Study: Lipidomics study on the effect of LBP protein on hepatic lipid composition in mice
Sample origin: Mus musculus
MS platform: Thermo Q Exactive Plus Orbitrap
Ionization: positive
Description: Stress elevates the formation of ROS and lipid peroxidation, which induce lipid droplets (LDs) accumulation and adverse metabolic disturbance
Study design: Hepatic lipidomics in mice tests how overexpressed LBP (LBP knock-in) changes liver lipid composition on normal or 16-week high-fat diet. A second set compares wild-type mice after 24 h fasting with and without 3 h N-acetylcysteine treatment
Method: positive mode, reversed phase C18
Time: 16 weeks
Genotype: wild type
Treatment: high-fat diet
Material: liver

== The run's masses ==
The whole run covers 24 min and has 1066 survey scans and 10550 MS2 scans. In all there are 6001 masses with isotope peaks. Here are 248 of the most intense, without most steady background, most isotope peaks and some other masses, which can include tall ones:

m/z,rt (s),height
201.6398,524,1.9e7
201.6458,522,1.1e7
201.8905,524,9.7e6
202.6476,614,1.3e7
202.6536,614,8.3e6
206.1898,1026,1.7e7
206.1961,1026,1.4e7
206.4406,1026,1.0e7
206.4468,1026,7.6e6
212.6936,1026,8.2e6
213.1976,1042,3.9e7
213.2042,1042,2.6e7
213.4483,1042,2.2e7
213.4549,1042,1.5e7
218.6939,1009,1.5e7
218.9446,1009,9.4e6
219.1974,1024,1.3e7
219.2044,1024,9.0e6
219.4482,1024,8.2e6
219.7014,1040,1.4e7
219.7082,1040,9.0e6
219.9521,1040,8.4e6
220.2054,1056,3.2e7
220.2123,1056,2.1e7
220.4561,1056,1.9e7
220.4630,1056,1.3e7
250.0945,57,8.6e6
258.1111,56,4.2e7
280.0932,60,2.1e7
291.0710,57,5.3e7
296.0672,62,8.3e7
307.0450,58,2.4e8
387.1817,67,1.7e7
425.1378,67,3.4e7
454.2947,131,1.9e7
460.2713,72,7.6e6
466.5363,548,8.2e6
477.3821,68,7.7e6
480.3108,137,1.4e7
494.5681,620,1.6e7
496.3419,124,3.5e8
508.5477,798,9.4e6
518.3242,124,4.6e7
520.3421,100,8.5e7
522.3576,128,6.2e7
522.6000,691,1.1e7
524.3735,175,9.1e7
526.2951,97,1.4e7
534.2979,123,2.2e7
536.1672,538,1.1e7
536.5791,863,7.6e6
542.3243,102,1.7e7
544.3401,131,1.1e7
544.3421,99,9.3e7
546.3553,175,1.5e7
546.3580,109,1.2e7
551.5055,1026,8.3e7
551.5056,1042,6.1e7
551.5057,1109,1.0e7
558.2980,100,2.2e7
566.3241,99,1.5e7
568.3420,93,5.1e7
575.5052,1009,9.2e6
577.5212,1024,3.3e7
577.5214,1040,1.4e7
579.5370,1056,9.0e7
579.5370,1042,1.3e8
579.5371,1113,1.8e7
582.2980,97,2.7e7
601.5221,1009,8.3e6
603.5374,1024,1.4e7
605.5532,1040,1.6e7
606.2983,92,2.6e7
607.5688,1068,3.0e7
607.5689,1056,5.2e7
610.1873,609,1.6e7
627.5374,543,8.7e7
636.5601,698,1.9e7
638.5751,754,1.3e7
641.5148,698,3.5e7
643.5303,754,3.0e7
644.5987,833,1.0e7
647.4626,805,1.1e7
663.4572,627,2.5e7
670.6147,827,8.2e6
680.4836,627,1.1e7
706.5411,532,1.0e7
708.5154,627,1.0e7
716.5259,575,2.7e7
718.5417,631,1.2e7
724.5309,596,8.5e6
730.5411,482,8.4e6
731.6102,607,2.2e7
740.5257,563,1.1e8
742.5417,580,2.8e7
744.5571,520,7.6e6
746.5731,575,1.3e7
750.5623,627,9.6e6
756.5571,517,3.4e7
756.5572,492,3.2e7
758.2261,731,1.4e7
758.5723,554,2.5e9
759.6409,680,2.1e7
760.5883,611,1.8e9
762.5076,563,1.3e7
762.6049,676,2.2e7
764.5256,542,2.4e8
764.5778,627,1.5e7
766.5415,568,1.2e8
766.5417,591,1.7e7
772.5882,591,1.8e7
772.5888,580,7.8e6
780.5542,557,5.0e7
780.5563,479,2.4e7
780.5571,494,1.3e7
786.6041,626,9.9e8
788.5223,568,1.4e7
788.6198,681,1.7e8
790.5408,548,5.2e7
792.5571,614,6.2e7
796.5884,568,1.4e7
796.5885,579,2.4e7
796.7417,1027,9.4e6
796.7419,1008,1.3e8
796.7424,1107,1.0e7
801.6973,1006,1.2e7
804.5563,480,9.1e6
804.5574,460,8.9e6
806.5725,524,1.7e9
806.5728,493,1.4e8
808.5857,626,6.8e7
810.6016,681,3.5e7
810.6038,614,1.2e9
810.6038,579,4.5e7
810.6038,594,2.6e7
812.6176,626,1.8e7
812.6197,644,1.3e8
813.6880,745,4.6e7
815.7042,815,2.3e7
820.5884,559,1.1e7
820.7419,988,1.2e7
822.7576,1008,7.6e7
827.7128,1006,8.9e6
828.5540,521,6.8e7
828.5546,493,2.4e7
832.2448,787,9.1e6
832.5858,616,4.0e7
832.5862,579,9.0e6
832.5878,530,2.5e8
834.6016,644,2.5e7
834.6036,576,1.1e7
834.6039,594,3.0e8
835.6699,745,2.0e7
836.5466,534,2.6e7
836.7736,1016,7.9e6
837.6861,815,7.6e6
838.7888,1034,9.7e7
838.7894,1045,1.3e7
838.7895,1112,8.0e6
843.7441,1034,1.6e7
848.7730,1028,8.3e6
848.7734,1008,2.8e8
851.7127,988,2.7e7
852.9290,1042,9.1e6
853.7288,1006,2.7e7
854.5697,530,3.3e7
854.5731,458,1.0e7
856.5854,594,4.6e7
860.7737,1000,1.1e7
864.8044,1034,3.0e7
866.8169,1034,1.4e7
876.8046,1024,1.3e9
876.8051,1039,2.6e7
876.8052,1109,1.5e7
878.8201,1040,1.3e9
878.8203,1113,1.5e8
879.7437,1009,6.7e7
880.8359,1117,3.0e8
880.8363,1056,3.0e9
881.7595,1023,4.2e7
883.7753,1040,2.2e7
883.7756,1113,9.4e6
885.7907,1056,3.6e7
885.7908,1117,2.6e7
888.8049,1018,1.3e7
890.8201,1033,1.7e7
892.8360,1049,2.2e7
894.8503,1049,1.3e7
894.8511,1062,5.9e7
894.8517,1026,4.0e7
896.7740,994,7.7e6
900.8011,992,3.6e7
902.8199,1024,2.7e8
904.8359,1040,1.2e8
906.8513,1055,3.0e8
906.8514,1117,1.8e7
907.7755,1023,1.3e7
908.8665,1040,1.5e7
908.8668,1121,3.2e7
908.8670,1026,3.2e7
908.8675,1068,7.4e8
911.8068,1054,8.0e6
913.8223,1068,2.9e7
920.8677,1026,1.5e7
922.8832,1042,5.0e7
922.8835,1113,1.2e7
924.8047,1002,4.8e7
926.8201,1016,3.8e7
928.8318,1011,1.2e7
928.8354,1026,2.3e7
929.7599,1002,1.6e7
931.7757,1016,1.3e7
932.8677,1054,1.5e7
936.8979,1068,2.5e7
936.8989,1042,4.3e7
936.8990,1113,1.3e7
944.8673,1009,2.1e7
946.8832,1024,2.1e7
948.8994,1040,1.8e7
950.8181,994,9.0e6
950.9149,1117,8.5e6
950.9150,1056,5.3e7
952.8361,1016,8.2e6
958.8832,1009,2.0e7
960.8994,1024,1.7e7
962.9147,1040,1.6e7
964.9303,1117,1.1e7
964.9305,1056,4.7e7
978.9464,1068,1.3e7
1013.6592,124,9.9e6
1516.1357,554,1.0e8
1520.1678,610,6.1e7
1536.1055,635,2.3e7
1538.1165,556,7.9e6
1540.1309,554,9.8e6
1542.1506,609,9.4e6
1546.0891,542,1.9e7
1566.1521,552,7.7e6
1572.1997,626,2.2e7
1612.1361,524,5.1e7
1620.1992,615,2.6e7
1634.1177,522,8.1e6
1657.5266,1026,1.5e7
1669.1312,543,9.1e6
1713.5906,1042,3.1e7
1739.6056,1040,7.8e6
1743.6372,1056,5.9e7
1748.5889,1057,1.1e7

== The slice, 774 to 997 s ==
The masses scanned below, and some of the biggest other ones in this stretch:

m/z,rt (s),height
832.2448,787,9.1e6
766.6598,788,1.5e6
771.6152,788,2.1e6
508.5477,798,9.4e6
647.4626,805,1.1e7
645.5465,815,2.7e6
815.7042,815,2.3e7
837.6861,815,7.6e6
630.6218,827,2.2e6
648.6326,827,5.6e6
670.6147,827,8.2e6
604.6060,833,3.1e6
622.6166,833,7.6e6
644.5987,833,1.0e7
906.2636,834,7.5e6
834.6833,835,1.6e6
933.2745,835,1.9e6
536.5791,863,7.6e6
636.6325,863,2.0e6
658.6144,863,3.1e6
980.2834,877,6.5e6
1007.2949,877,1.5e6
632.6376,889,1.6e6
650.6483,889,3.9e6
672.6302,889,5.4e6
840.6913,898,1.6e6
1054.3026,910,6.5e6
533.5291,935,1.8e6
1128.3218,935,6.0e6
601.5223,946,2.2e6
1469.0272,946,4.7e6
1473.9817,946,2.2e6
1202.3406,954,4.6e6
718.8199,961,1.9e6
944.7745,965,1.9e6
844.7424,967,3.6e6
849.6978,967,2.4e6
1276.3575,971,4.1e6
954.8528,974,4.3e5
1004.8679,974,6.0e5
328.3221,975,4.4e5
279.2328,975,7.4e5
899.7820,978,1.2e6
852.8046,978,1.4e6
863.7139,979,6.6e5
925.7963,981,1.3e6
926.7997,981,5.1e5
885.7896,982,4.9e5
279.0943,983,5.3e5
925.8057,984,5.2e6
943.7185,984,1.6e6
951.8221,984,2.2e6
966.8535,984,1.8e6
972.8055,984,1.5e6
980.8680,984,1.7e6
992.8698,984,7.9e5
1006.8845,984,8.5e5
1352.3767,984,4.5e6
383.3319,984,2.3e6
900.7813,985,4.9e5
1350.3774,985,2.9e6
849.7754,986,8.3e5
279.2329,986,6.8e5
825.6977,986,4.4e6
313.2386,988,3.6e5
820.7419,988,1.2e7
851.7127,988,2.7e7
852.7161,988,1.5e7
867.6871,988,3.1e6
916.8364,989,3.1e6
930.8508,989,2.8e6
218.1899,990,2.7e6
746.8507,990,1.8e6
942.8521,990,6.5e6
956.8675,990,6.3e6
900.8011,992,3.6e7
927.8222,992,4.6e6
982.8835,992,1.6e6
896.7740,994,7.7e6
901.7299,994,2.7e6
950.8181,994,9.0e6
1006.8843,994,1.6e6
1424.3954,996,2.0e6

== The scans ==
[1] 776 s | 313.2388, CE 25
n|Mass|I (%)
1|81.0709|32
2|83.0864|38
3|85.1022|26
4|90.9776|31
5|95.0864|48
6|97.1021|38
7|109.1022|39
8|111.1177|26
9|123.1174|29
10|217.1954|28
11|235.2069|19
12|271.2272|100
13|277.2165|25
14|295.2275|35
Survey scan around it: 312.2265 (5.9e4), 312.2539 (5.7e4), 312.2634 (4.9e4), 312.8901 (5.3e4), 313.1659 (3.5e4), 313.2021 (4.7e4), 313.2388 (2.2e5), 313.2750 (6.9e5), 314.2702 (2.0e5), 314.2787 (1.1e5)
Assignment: Composition C18H33O4+; not identified further. The spectrum may be mixed.
Annotated peaks: 81.0709 C6H9+; 83.0864 C6H11+; 85.1022 C6H13+; 95.0864 C7H11+; 97.1021 C7H13+; 109.1022 C8H13+; 111.1177 C8H15+; 123.1174 C9H15+; 235.2069 C16H27O+ loss of C2H6O3

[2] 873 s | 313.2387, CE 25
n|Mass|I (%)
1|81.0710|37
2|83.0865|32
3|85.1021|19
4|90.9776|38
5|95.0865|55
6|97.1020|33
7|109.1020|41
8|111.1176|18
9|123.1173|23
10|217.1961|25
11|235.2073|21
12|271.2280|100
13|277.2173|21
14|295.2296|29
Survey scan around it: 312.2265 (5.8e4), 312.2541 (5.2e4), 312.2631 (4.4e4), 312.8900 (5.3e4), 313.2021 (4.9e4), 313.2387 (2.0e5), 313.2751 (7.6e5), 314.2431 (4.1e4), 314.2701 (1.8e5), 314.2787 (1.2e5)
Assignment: Composition C18H33O4+; not identified further.
Annotated peaks: 81.0710 C6H9+; 83.0865 C6H11+; 85.1021 C6H13+; 95.0865 C7H11+; 97.1020 C7H13+; 109.1020 C8H13+; 111.1176 C8H15+; 123.1173 C9H15+; 217.1961 C16H25+; 235.2073 C16H27O+ loss of C2H6O3; 271.2280 C16H31O3+ loss of C2H2O; 277.2173 C18H29O2+ loss of 2 H2O; 295.2296 C18H31O3+ loss of H2O

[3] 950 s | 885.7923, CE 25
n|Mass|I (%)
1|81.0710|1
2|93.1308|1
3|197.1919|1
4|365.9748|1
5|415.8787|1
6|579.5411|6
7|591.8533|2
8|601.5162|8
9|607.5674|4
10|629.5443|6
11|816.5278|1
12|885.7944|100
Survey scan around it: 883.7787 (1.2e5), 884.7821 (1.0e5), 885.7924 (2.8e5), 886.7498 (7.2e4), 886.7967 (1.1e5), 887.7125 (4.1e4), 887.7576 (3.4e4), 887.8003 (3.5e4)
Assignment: Composition C55H106NaO6+; not identified further. This scan alone may not settle the call.

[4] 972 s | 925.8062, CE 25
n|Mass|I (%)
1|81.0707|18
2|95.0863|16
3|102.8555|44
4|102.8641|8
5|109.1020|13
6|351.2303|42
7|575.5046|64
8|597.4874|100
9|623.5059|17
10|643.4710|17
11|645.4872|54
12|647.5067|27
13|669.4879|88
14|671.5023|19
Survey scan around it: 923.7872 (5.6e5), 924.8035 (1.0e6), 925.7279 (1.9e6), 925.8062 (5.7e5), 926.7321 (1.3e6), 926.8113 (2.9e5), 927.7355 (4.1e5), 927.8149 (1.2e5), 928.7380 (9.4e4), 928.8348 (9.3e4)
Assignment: Best ion formula, uncertain: C59H106NO6+. The selected precursor is its M+1 isotope peak. The spectrum may be mixed.

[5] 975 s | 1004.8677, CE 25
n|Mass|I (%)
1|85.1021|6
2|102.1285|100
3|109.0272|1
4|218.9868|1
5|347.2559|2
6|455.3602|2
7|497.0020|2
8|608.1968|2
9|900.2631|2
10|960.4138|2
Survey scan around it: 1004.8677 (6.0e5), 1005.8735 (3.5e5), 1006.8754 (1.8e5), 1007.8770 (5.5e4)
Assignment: Best ion formula, uncertain: C65H114NO6+.
Annotated peaks: 85.1021 C6H13+; 102.1285 C6H16N+

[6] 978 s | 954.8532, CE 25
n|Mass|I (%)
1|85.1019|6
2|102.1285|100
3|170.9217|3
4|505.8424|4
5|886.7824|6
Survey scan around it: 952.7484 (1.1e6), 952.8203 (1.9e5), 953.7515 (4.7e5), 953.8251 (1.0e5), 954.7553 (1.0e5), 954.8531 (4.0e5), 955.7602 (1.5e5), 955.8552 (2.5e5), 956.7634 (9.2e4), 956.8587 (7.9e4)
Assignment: Best ion formula, uncertain: C61H112NO6+.
Annotated peaks: 85.1019 C6H13+

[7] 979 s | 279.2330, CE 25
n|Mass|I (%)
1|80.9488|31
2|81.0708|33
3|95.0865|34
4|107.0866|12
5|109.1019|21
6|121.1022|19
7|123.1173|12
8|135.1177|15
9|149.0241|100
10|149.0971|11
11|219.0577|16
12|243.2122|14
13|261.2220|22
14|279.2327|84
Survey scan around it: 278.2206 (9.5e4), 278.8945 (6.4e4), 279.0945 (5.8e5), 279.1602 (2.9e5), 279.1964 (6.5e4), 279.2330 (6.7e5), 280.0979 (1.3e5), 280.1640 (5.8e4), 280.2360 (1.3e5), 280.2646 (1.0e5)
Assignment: Composition C18H31O2+; not identified further. The spectrum may be mixed.
Annotated peaks: 81.0708 C6H9+; 95.0865 C7H11+; 107.0866 C8H11+; 109.1019 C8H13+; 121.1022 C9H13+; 123.1173 C9H15+; 135.1177 C10H15+; 149.0971 C10H13O+; 243.2122 C18H27+ loss of 2 H2O; 279.2327 precursor

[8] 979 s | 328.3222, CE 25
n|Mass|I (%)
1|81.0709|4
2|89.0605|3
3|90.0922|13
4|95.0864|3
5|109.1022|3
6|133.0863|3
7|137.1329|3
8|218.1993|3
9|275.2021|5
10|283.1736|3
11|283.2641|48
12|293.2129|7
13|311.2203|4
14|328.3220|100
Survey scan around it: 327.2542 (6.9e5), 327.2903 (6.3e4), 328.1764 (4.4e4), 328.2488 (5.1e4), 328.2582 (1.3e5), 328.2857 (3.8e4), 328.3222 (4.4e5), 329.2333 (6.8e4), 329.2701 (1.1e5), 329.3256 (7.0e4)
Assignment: Composition C20H42NO2+; not identified further.

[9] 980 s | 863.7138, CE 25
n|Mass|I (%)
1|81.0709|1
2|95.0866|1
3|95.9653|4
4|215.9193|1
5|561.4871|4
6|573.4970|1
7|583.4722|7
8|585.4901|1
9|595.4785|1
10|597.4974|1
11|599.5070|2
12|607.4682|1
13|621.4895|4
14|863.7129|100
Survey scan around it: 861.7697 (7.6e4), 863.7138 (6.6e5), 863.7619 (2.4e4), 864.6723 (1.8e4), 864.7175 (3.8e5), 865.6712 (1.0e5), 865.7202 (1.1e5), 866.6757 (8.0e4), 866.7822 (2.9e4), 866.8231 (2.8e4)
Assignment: Best ion formula, uncertain: C54H96NaO6+.
Annotated peaks: 81.0709 C6H9+; 95.0866 C7H11+; 583.4722 C36H64NaO4+; 595.4785 C39H63O4+; 621.4895 C39H66NaO4+; 863.7129 precursor

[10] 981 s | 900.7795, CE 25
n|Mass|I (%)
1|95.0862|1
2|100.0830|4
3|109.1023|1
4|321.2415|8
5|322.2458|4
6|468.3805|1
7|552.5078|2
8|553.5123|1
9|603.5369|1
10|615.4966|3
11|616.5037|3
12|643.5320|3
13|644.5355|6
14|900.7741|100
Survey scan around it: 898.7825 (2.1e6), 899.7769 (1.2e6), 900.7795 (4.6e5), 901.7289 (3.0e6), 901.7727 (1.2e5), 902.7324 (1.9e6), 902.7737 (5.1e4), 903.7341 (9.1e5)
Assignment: Fragments with one fitting formula: 109.1023 C8H13+, 95.0862 C7H11+.

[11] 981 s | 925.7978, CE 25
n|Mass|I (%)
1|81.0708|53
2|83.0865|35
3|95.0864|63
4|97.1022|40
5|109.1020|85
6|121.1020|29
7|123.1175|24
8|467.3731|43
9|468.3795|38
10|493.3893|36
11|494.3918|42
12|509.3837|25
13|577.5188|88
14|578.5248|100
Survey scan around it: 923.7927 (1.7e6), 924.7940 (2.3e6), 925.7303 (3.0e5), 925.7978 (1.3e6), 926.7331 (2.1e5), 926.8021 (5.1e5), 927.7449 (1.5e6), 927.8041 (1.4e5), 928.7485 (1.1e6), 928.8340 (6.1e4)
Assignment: Best ion formula, uncertain: C58H105N2O6+. This ion alone may not settle the call.
Annotated peaks: 81.0708 C6H9+; 83.0865 C6H11+; 95.0864 C7H11+; 97.1022 C7H13+; 109.1020 C8H13+; 121.1020 C9H13+; 123.1175 C9H15+; 468.3795 C35H48+•; 494.3918 C32H50N2O2+•; 577.5188 C32H69N2O6+

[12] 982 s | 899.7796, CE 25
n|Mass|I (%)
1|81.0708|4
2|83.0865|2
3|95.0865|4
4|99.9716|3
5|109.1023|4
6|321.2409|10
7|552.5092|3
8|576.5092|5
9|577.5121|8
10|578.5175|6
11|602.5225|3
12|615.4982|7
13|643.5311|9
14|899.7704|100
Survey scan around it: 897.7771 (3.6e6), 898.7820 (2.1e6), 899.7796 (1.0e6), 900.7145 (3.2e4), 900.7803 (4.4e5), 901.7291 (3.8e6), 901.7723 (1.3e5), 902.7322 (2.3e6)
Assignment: Fragments with one fitting formula: 109.1023 C8H13+, 95.0865 C7H11+, 83.0865 C6H11+, 81.0708 C6H9+.

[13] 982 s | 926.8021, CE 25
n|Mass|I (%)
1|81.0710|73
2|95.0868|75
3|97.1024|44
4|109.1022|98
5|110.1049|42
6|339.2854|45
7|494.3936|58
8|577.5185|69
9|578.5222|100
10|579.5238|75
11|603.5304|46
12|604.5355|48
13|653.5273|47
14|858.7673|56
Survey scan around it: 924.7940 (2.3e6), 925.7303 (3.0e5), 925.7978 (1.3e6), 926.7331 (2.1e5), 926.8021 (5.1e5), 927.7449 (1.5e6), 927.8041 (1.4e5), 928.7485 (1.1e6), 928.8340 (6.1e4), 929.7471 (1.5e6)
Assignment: Best ion formula, uncertain: C59H106NO6+. The selected precursor is its M+2 isotope peak.

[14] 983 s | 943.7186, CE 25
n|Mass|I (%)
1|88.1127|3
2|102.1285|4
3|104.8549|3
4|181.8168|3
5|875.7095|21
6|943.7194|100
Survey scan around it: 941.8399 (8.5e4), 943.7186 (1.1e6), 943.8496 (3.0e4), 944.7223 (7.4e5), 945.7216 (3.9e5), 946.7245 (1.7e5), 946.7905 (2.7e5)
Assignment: Best ion formula, uncertain: C59H100KO6+. This ion alone may not settle the call.

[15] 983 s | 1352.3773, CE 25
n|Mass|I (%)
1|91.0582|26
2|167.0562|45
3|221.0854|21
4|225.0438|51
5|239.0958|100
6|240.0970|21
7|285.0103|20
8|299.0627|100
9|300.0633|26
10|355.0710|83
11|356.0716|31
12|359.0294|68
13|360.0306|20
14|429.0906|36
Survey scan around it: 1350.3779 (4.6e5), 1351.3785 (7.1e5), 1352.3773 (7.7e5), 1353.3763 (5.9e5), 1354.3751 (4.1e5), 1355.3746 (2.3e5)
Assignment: Likely siloxane background ion.

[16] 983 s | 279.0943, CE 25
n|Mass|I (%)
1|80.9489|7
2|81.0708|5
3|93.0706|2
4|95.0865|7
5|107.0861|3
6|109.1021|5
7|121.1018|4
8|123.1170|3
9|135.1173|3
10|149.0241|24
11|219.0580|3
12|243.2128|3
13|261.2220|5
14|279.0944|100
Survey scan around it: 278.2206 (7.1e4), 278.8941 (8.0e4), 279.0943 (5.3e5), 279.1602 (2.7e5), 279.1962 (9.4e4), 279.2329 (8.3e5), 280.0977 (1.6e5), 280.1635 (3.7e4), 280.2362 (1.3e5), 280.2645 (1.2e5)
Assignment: Best ion formula, uncertain: C18H16OP+. This scan alone may not settle the call. The spectrum may be mixed.

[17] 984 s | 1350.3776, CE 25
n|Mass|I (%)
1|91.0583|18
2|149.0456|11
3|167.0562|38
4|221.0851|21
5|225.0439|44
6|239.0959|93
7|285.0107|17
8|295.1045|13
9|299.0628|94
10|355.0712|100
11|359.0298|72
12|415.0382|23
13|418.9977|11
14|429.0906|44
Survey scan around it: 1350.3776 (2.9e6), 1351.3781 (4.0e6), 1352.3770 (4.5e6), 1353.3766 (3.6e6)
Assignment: Likely siloxane background ion.

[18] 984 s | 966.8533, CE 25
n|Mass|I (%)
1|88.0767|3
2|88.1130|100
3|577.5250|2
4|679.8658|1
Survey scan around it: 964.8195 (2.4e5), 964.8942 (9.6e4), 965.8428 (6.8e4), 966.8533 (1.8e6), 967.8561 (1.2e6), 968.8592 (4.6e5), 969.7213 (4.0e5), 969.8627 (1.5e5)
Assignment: Best ion formula, uncertain: C62H112NO6+. This scan alone may not settle the call.

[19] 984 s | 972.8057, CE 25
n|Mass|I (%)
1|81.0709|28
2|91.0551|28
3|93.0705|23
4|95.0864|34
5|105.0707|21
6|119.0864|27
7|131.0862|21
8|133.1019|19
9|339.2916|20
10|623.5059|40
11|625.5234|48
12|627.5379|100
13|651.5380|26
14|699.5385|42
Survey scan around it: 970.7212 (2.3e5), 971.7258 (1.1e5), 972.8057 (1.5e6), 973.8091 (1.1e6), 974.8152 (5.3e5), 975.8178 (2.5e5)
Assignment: Likely formula C63H102O6 ([M+NH4]+, ion C63H106NO6+).
Annotated peaks: 81.0709 C6H9+; 91.0551 C7H7+; 93.0705 C7H9+; 95.0864 C7H11+; 105.0707 C8H9+; 119.0864 C9H11+; 131.0862 C10H11+; 133.1019 C10H13+; 339.2916 C21H39O3+; 623.5059 C41H67O4+; 625.5234 C41H69O4+; 627.5379 C41H71O4+; 651.5380 C43H71O4+; 699.5385 C47H71O4+

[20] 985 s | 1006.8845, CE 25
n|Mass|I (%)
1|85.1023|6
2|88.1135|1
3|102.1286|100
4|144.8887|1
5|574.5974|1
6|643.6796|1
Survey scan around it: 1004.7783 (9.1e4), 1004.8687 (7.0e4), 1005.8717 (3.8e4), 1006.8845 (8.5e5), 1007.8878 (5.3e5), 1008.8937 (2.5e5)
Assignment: Best ion formula, uncertain: C65H116NO6+.
Annotated peaks: 85.1023 C6H13+

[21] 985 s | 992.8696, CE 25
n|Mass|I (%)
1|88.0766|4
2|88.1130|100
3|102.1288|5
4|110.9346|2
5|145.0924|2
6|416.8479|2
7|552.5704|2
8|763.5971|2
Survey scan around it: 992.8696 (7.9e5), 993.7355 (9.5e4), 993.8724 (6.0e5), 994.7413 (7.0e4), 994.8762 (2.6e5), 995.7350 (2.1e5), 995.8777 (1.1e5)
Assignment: Fragments with one fitting formula: 102.1288 C6H16N+, 88.1130 C5H14N+.

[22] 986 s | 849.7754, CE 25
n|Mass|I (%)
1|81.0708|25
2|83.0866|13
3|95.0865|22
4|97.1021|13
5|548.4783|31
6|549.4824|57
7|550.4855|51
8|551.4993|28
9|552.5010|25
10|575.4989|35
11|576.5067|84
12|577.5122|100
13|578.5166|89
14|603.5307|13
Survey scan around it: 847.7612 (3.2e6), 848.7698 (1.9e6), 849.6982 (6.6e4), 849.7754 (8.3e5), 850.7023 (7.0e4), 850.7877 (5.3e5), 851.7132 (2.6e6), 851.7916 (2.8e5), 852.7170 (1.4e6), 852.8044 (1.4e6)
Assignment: Best ion formula, uncertain: C53H102NO6+. The selected precursor is its M+1 isotope peak.

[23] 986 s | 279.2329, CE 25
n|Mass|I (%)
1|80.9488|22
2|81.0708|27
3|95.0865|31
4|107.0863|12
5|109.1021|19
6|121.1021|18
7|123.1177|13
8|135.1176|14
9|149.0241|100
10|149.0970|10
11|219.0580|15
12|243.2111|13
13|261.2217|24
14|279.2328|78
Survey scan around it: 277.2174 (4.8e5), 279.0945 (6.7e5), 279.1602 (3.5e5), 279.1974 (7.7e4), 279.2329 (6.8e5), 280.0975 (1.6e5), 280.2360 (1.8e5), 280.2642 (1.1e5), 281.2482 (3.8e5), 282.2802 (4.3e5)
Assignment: Composition C18H31O2+; not identified further. The spectrum may be mixed.

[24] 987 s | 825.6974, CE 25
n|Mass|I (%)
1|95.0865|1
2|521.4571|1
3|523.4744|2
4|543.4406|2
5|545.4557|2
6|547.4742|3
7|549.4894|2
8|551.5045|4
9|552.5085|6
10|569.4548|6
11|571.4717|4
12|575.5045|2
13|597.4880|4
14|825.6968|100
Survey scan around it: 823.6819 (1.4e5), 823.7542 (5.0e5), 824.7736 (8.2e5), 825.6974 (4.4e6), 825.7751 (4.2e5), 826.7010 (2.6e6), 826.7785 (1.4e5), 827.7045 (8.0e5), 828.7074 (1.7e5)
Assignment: Composition C51H94NaO6+; not identified further. Likely class: Glycerolipids.
Annotated peaks: 95.0865 C7H11+; 521.4571 C31H62NaO4+; 543.4406 C33H60NaO4+; 549.4894 C33H66NaO4+; 551.5045 C33H68NaO4+; 575.5045 C35H68NaO4+; 597.4880 C37H66NaO4+; 825.6968 precursor

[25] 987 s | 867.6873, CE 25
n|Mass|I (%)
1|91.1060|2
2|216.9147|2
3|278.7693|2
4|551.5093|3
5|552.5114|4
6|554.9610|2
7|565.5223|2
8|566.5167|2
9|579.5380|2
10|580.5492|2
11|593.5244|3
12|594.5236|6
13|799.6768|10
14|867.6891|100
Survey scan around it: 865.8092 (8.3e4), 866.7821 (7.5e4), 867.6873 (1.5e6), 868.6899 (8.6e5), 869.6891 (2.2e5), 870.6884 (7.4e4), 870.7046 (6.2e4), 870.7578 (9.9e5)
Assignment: Composition C53H96KO6+; not identified further. This ion alone may not settle the call.

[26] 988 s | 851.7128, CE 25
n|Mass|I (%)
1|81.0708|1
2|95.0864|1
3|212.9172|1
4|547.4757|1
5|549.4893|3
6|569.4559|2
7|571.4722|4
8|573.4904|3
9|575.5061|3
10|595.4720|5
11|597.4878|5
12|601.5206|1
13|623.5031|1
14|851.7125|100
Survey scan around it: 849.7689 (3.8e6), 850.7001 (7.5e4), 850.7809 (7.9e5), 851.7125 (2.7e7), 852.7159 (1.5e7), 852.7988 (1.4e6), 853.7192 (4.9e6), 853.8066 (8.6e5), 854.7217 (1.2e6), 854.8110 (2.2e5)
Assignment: Likely formula C53H96O6 ([M+Na]+, ion C53H96NaO6+). Likely class: Glycerolipids.
Annotated peaks: 81.0708 C6H9+; 95.0864 C7H11+; 549.4893 C33H66NaO4+; 571.4722 C35H64NaO4+; 595.4720 C37H64NaO4+; 597.4878 C37H66NaO4+; 601.5206 C37H70NaO4+; 851.7125 precursor

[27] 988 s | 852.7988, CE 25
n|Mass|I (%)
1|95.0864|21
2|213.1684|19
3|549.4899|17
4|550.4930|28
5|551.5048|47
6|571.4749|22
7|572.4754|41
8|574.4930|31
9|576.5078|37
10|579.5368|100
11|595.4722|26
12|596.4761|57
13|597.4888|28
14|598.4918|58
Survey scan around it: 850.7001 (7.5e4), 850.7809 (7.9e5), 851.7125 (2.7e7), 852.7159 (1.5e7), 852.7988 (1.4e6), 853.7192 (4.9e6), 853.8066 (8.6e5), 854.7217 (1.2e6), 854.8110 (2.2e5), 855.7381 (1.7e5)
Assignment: Fragments with one fitting formula: 95.0864 C7H11+. The spectrum may be mixed.

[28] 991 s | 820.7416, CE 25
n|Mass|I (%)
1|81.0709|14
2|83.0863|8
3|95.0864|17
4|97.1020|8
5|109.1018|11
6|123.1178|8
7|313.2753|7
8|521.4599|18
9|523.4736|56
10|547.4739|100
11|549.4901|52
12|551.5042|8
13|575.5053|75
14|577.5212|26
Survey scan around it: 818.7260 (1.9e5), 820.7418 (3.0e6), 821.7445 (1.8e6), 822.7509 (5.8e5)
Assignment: triacylglycerol; TG 48:2; C51H94O6; [M+NH4]+.
Annotated peaks: 81.0709 C6H9+; 83.0863 C6H11+; 95.0864 C7H11+; 97.1020 C7H13+; 109.1018 C8H13+; 123.1178 C9H15+; 313.2753 C19H37O3+; 521.4599 C33H61O4+; 549.4901 C35H65O4+

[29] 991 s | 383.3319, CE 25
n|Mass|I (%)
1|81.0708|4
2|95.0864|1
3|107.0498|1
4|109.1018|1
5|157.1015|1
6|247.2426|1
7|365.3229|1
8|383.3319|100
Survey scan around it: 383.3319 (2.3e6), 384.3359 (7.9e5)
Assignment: Composition C27H43O+; not identified further.
Annotated peaks: 81.0708 C6H9+; 95.0864 C7H11+; 107.0498 C7H7O+; 109.1018 C8H13+; 157.1015 C12H13+; 365.3229 C27H41+ loss of H2O; 383.3319 precursor

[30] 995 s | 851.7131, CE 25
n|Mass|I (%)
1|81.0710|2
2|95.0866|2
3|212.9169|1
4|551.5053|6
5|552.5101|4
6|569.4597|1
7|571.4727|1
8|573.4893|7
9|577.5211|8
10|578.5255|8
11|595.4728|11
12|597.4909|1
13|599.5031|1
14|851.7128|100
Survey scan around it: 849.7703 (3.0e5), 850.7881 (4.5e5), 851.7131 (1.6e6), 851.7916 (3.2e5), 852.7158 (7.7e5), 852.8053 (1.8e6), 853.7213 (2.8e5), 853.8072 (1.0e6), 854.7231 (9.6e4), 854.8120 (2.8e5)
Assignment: Likely formula C53H96O6 ([M+Na]+, ion C53H96NaO6+).
Annotated peaks: 81.0710 C6H9+; 95.0866 C7H11+; 551.5053 C33H68NaO4+; 571.4727 C35H64NaO4+; 573.4893 C35H66NaO4+; 577.5211 C35H70NaO4+; 595.4728 C37H64NaO4+; 851.7128 precursor

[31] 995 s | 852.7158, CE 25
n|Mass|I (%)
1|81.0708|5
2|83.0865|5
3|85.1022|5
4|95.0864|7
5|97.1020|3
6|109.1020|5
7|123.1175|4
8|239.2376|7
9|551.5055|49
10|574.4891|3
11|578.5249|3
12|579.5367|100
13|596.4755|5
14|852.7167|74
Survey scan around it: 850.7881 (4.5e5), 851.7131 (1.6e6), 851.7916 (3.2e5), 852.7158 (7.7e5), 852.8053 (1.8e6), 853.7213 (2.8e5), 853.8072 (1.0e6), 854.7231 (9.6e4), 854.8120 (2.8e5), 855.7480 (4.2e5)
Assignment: Best ion formula, uncertain: C53H96NaO6+. The spectrum may be mixed.

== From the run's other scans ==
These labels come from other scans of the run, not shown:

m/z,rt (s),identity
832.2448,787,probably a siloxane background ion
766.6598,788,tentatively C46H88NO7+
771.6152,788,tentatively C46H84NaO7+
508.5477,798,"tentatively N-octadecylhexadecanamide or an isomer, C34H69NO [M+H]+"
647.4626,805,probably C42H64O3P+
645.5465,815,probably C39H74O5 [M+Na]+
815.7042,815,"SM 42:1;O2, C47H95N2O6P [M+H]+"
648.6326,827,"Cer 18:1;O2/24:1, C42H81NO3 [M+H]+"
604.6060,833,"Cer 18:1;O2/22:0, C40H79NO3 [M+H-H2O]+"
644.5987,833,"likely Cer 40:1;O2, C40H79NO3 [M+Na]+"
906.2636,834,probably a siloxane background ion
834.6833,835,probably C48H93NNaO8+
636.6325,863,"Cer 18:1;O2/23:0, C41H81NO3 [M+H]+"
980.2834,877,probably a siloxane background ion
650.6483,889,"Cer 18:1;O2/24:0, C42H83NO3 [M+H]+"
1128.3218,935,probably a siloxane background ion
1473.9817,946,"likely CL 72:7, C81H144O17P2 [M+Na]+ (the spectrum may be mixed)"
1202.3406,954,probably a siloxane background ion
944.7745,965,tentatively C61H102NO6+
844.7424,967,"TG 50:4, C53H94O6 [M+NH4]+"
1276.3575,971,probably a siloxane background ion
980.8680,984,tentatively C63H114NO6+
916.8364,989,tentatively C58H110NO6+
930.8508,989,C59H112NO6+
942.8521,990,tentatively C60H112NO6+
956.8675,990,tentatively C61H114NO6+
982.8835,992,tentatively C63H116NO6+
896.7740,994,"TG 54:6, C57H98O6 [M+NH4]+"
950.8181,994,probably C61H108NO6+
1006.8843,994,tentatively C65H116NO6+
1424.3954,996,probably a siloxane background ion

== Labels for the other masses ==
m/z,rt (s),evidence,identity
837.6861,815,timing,probably [M+Na]+ of the molecule that gives 815.7042 (SM 42:1;O2)
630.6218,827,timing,probably [M+H-H2O]+ of the molecule that gives 648.6326 (Cer 18:1;O2/24:1)
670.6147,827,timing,probably [M+Na]+ of the molecule that gives 648.6326 (Cer 18:1;O2/24:1)
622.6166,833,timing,probably [M+H]+ of the molecule that gives 644.5987 (likely Cer 40:1;O2)
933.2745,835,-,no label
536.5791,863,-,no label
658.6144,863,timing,probably [M+Na]+ of the molecule that gives 636.6325 (Cer 18:1;O2/23:0)
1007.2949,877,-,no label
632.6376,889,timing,probably [M+H-H2O]+ of the molecule that gives 650.6483 (Cer 18:1;O2/24:0)
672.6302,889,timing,probably [M+Na]+ of the molecule that gives 650.6483 (Cer 18:1;O2/24:0)
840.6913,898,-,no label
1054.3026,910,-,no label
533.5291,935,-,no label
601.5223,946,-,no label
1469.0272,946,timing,probably [M+NH4]+ of the molecule that gives 1473.9817 (likely CL 72:7)
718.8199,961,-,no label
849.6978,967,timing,probably [M+Na]+ of the molecule that gives 844.7424 (TG 50:4)
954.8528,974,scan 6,tentatively C61H112NO6+
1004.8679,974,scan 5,tentatively C65H114NO6+
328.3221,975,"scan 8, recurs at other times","probably C20H42NO2+ (perhaps background, or a peak's tail)"
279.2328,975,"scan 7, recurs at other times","C18H31O2+ (the spectrum may be mixed) (perhaps background, or a peak's tail)"
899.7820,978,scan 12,no label
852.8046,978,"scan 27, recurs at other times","no label (perhaps background, or a peak's tail)"
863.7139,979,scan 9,tentatively C54H96NaO6+
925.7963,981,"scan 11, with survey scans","probably an isotope peak of 924.7930, and not the ion that its scan alone suggests"
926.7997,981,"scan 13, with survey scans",probably an isotope peak of 924.7930
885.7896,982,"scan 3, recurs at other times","probably C55H106NaO6+ (perhaps background, or a peak's tail)"
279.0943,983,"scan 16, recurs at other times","tentatively C18H16OP+ (the spectrum may be mixed) (perhaps background, or a peak's tail)"
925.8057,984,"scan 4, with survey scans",probably an isotope peak of 924.7997
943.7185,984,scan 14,tentatively C59H100KO6+
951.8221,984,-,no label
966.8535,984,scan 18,tentatively C62H112NO6+
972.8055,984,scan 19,probably C63H102O6 [M+NH4]+
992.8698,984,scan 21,no label
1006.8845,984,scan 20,tentatively C65H116NO6+
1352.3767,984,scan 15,probably a siloxane background ion
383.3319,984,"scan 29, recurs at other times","C27H43O+ (perhaps background, or a peak's tail)"
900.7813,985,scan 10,no label
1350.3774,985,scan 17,probably a siloxane background ion
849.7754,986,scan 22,perhaps an isotope peak of C53H102NO6+
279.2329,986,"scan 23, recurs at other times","probably C18H31O2+ (the spectrum may be mixed) (perhaps background, or a peak's tail)"
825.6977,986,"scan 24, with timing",probably [M+Na]+ of the molecule that gives 820.7419 (TG 48:2)
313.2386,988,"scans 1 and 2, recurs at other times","C18H33O4+ (the spectrum may be mixed) (perhaps background, or a peak's tail)"
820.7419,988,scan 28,"TG 48:2, C51H94O6 [M+NH4]+"
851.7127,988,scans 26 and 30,probably C53H96O6 [M+Na]+
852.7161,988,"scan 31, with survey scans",probably an isotope peak of 851.7127
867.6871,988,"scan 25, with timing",probably [M+K]+ of the molecule that gives 851.7127 (C53H96O6)
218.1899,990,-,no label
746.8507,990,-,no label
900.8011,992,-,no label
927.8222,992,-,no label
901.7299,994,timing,probably [M+Na]+ of the molecule that gives 896.7740 (TG 54:6)

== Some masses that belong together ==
- At 815 s, 2 masses probably come from one molecule, SM 42:1;O2 (C47H95N2O6P): 815.7042 [M+H]+ and 837.6861 [M+Na]+.
- At 827 s, 3 masses probably come from one molecule, Cer 18:1;O2/24:1 (C42H81NO3): 648.6326 [M+H]+, 670.6147 [M+Na]+ and 630.6218 [M+H-H2O]+.
- At 833 s, 2 masses probably come from one molecule, likely Cer 40:1;O2 (C40H79NO3): 644.5987 [M+Na]+ and 622.6166 [M+H]+.
- At 863 s, 2 masses probably come from one molecule, Cer 18:1;O2/23:0 (C41H81NO3): 636.6325 [M+H]+ and 658.6144 [M+Na]+.
- At 889 s, 3 masses probably come from one molecule, Cer 18:1;O2/24:0 (C42H83NO3): 650.6483 [M+H]+, 672.6302 [M+Na]+ and 632.6376 [M+H-H2O]+.
- At 946 s, 2 masses probably come from one molecule, likely CL 72:7 (C81H144O17P2): 1473.9817 [M+Na]+ and 1469.0272 [M+NH4]+.
- At 967 s, 2 masses probably come from one molecule, TG 50:4 (C53H94O6): 844.7424 [M+NH4]+ and 849.6978 [M+Na]+.
- At 988 s, 2 masses probably come from one molecule, TG 48:2 (C51H94O6): 820.7419 [M+NH4]+ and 825.6977 [M+Na]+.
- At 988 s, 2 masses probably come from one molecule, C53H96O6: 851.7127 [M+Na]+ and 867.6871 [M+K]+.
- At 994 s, 2 masses probably come from one molecule, TG 54:6 (C57H98O6): 896.7740 [M+NH4]+ and 901.7299 [M+Na]+.